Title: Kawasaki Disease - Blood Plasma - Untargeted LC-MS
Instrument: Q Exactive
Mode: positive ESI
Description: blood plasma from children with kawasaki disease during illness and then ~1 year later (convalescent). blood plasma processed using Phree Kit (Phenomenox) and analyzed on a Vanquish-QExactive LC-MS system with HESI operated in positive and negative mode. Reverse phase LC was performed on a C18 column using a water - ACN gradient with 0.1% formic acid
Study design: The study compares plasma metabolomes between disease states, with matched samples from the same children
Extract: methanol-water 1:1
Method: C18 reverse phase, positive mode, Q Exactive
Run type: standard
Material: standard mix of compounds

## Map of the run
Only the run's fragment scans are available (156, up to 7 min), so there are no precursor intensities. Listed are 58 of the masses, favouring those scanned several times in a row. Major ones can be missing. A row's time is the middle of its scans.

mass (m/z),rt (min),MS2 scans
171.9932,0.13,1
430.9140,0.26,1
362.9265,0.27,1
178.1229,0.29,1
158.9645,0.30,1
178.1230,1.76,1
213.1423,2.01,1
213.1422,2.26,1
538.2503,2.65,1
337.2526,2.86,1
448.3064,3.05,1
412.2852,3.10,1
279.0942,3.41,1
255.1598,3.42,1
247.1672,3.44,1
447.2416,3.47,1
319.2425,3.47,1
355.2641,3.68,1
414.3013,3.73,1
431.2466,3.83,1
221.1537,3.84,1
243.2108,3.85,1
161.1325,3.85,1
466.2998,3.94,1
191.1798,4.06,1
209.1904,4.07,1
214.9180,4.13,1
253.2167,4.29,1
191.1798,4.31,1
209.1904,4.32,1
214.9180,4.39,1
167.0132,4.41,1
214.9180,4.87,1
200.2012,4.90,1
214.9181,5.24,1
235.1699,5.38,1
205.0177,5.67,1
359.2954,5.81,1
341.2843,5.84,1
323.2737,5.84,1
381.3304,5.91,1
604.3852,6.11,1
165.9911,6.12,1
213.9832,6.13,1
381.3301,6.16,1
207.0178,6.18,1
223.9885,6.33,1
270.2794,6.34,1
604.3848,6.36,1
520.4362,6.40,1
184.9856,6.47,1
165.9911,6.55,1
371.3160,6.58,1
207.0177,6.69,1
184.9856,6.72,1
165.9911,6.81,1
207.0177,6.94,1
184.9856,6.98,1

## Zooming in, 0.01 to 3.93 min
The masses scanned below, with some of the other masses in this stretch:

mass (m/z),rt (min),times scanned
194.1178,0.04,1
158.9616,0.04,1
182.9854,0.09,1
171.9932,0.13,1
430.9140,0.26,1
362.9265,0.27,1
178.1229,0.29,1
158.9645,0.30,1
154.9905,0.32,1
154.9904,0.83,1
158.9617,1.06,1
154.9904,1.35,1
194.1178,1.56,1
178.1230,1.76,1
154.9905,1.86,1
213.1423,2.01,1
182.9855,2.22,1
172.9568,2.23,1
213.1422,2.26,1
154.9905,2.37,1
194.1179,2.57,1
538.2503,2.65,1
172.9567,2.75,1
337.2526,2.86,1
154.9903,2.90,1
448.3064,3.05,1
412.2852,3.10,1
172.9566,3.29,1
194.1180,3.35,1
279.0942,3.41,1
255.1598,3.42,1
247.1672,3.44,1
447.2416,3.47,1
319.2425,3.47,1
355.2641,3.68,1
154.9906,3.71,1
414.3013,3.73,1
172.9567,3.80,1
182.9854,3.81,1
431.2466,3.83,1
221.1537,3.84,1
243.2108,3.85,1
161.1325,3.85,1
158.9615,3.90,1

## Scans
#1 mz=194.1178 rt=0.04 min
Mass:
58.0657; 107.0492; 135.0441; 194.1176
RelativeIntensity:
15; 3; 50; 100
[M]+ of C11H16NO2; best candidate, uncertain: (4-carboxyphenyl)methyl-trimethylazanium, C[N+](C)(C)Cc1ccc(C(=O)O)cc1.
Peaks: 58.0657 = C3H8N+; 107.0492 = C7H7O+ (C4H9NO lost); 135.0441 = C8H7O2+ (C3H9N lost); 194.1176 = C11H16NO2+ (precursor)
Candidates for C11H16NO2 [M]+, with the chance of each: 58% (4-carboxyphenyl)methyl-trimethylazanium, C[N+](C)(C)Cc1ccc(C(=O)O)cc1; 6% (3-carboxyphenyl)methyl-trimethylazanium, C[N+](C)(C)Cc1cccc(C(=O)O)c1; 36% none of these

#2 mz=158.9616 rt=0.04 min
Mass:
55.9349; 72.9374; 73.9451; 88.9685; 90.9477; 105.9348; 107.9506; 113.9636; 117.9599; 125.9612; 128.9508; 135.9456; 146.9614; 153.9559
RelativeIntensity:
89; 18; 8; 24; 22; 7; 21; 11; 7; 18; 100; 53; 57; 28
Reads as salt cluster ion.

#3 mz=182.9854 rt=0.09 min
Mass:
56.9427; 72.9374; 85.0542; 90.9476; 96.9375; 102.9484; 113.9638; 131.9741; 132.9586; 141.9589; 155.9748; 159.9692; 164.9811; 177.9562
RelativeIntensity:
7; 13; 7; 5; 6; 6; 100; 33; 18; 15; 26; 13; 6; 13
Reads as inorganic or metal-containing ion.

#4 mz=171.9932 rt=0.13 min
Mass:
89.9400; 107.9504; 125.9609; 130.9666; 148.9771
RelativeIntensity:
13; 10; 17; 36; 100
Reads as inorganic or metal-containing ion.

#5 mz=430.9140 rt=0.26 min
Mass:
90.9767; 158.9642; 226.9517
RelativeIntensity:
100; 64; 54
Reads as salt cluster ion.

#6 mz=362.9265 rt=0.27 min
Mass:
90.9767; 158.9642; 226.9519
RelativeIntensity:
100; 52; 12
Reads as salt cluster ion.

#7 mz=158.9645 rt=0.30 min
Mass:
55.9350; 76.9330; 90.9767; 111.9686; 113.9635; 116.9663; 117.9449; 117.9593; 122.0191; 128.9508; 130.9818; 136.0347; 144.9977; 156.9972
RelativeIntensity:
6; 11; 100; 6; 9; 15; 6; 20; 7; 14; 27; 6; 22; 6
Reads as salt cluster ion.

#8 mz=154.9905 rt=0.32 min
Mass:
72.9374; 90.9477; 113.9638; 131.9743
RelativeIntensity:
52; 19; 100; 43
Reads as inorganic or metal-containing ion.

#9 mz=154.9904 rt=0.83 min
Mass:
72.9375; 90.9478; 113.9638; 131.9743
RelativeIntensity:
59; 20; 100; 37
Reads as inorganic or metal-containing ion.

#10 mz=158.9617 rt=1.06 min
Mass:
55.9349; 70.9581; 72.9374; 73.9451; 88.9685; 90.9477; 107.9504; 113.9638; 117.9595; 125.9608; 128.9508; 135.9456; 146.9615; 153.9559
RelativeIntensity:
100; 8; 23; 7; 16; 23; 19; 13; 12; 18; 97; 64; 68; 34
Reads as salt cluster ion.

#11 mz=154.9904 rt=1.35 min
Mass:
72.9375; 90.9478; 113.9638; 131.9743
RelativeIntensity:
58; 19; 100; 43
Reads as inorganic or metal-containing ion.

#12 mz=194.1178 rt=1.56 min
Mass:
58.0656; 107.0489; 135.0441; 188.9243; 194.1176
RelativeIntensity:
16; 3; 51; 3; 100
[M]+ of C11H16NO2; best candidate, uncertain: (4-carboxyphenyl)methyl-trimethylazanium, C[N+](C)(C)Cc1ccc(C(=O)O)cc1.
Peaks: 58.0656 = C3H8N+; 107.0489 = C7H7O+ (C4H9NO lost); 135.0441 = C8H7O2+ (C3H9N lost); 194.1176 = C11H16NO2+ (precursor)
Candidates for C11H16NO2 [M]+, with the chance of each: 58% (4-carboxyphenyl)methyl-trimethylazanium, C[N+](C)(C)Cc1ccc(C(=O)O)cc1; 6% (3-carboxyphenyl)methyl-trimethylazanium, C[N+](C)(C)Cc1cccc(C(=O)O)c1; 36% none of these

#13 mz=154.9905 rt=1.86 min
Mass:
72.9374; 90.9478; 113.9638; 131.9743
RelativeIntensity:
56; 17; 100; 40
Reads as inorganic or metal-containing ion.

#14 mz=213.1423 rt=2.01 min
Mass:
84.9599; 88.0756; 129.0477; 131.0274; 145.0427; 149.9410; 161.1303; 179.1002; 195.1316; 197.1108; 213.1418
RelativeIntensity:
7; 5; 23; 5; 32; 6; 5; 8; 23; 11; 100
Mass differences fit H2O to 195.1316.

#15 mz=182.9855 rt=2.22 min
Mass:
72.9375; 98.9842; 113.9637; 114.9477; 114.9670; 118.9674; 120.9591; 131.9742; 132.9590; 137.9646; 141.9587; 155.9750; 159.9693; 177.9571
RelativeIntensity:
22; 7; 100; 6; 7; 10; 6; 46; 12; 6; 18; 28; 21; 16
Reads as inorganic or metal-containing ion.

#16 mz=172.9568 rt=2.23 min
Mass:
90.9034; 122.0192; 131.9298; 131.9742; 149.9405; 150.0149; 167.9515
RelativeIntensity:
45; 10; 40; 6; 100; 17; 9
Reads as inorganic or metal-containing ion.

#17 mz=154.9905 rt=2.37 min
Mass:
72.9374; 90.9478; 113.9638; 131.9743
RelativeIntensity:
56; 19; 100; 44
Reads as inorganic or metal-containing ion.

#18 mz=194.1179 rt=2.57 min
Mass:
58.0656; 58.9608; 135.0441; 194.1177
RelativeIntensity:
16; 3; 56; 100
[M]+ of C11H16NO2; best candidate, uncertain: (4-carboxyphenyl)methyl-trimethylazanium, C[N+](C)(C)Cc1ccc(C(=O)O)cc1.
Peaks: 58.0656 = C3H8N+; 135.0441 = C8H7O2+ (C3H9N lost); 194.1177 = C11H16NO2+ (precursor)
Candidates for C11H16NO2 [M]+, with the chance of each: 58% (4-carboxyphenyl)methyl-trimethylazanium, C[N+](C)(C)Cc1ccc(C(=O)O)cc1; 6% (3-carboxyphenyl)methyl-trimethylazanium, C[N+](C)(C)Cc1cccc(C(=O)O)c1; 36% none of these

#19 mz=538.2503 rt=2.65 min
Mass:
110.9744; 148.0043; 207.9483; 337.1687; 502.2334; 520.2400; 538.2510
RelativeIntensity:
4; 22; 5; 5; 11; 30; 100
Best ion formula, uncertain: C30H34F2N3O4+. This scan alone may not settle the call.
Peaks: 148.0043 = C4H3FNO4+; 520.2400 = C30H32F2N3O3+ (H2O lost); 538.2510 = C30H34F2N3O4+ (precursor)
Candidates for C30H33F2N3O4 [M+H]+, with the chance of each: 10% Cc1cccc(C(F)F)c1Oc1ccc(C(C)(C)O)cc1-c1cn(C)c(=O)c2[nH]c(C(=O)NC(C)(C)C)cc12; 3% CC(C)(O)c1ccc(CN2CCC(c3ccc4ncc(C5CCC(=O)NC5=O)cc4c3F)C(C)(O)C2)cc1F; 87% none of these

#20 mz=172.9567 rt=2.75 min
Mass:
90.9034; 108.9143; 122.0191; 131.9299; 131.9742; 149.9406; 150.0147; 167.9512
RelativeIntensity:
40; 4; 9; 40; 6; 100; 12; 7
Reads as inorganic or metal-containing ion.

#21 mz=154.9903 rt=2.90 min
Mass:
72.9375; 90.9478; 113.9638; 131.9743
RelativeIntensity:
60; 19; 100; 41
Reads as inorganic or metal-containing ion.

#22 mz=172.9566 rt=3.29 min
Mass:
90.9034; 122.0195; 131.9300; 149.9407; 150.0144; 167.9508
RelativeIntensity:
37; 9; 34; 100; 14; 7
Reads as inorganic or metal-containing ion.

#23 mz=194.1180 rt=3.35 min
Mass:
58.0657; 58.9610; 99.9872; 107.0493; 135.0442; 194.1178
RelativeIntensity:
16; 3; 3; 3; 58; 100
[M]+ of C11H16NO2; best candidate, uncertain: (4-carboxyphenyl)methyl-trimethylazanium, C[N+](C)(C)Cc1ccc(C(=O)O)cc1.
Peaks: 58.0657 = C3H8N+; 107.0493 = C7H7O+ (C4H9NO lost); 135.0442 = C8H7O2+ (C3H9N lost); 194.1178 = C11H16NO2+ (precursor)
Candidates for C11H16NO2 [M]+, with the chance of each: 57% (4-carboxyphenyl)methyl-trimethylazanium, C[N+](C)(C)Cc1ccc(C(=O)O)cc1; 6% (3-carboxyphenyl)methyl-trimethylazanium, C[N+](C)(C)Cc1cccc(C(=O)O)c1; 37% none of these

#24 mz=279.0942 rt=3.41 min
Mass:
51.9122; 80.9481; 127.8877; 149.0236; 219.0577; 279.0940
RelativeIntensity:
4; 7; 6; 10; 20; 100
Best ion formula, uncertain: C18H16OP+. This scan alone may not settle the call.

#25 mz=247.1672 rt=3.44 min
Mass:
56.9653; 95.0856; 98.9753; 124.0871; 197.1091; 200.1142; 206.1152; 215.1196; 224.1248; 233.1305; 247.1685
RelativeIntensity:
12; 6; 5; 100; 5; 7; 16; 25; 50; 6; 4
The ion at 124.0871 would be the monomer if this is a proton-bound dimer.

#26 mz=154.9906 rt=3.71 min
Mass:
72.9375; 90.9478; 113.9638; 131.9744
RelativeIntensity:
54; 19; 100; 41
Reads as inorganic or metal-containing ion.

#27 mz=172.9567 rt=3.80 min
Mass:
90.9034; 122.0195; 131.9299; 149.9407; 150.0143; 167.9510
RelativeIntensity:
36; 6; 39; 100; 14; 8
Reads as inorganic or metal-containing ion.

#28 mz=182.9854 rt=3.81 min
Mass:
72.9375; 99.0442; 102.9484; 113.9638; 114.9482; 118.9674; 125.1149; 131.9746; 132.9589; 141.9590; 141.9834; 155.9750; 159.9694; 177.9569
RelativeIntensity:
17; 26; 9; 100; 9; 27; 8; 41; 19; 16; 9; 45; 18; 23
Reads as inorganic or metal-containing ion.

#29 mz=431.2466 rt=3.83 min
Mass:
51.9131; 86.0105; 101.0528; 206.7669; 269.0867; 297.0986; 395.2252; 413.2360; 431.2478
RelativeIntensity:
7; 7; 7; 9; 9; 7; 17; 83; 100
Mass differences fit H2O to 413.2360, 2 H2O to 395.2252. Ranked ion formulas (unconfirmed): C22H39O6S+ 0.24; C25H36ClN2O2+ 0.13.

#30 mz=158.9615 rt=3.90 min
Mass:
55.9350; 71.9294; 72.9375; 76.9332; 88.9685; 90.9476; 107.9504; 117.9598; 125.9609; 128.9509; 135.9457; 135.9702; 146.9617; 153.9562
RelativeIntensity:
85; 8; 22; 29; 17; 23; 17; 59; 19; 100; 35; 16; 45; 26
Reads as salt cluster ion.

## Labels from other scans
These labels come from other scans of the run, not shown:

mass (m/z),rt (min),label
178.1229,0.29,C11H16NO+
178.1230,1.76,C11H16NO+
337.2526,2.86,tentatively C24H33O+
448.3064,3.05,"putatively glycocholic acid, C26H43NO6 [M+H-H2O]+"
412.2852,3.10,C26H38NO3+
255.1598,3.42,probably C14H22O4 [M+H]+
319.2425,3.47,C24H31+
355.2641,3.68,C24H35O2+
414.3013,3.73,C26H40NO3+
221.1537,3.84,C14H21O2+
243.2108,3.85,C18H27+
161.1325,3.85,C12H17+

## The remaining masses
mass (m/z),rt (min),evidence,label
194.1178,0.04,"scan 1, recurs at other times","tentatively (4-carboxyphenyl)methyl-trimethylazanium, C11H16NO2 [M]+, usually a lab contaminant (perhaps background, or a peak's tail)"
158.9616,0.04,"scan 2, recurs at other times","probably a salt cluster ion (perhaps background, or a peak's tail)"
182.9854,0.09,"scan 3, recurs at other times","probably an inorganic or metal-containing ion (perhaps background, or a peak's tail)"
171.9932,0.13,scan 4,probably an inorganic or metal-containing ion
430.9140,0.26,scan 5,probably a salt cluster ion
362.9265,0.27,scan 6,probably a salt cluster ion
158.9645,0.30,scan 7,probably a salt cluster ion
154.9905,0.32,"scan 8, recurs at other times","probably an inorganic or metal-containing ion (perhaps background, or a peak's tail)"
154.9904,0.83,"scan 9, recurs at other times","probably an inorganic or metal-containing ion (perhaps background, or a peak's tail)"
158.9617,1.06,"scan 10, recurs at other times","probably a salt cluster ion (perhaps background, or a peak's tail)"
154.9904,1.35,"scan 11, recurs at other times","probably an inorganic or metal-containing ion (perhaps background, or a peak's tail)"
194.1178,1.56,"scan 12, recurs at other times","tentatively (4-carboxyphenyl)methyl-trimethylazanium, C11H16NO2 [M]+, usually a lab contaminant (perhaps background, or a peak's tail)"
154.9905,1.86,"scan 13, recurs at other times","probably an inorganic or metal-containing ion (perhaps background, or a peak's tail)"
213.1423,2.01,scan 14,unassigned
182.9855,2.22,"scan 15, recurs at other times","probably an inorganic or metal-containing ion (perhaps background, or a peak's tail)"
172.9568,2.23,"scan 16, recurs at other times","probably an inorganic or metal-containing ion (perhaps background, or a peak's tail)"
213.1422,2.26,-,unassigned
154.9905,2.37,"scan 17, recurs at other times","probably an inorganic or metal-containing ion (perhaps background, or a peak's tail)"
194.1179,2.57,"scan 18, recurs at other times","tentatively (4-carboxyphenyl)methyl-trimethylazanium, C11H16NO2 [M]+, usually a lab contaminant (perhaps background, or a peak's tail)"
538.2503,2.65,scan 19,tentatively C30H34F2N3O4+
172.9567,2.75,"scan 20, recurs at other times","probably an inorganic or metal-containing ion (perhaps background, or a peak's tail)"
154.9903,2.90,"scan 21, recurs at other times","probably an inorganic or metal-containing ion (perhaps background, or a peak's tail)"
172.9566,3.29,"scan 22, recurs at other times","probably an inorganic or metal-containing ion (perhaps background, or a peak's tail)"
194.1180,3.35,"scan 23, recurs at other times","tentatively (4-carboxyphenyl)methyl-trimethylazanium, C11H16NO2 [M]+, usually a lab contaminant (perhaps background, or a peak's tail)"
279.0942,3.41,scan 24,tentatively C18H16OP+
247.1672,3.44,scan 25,unassigned
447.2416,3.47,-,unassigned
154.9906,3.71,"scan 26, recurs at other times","probably an inorganic or metal-containing ion (perhaps background, or a peak's tail)"
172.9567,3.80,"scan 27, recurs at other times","probably an inorganic or metal-containing ion (perhaps background, or a peak's tail)"
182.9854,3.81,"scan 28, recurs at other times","probably an inorganic or metal-containing ion (perhaps background, or a peak's tail)"
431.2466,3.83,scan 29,unassigned
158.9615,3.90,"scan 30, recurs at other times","probably a salt cluster ion (perhaps background, or a peak's tail)"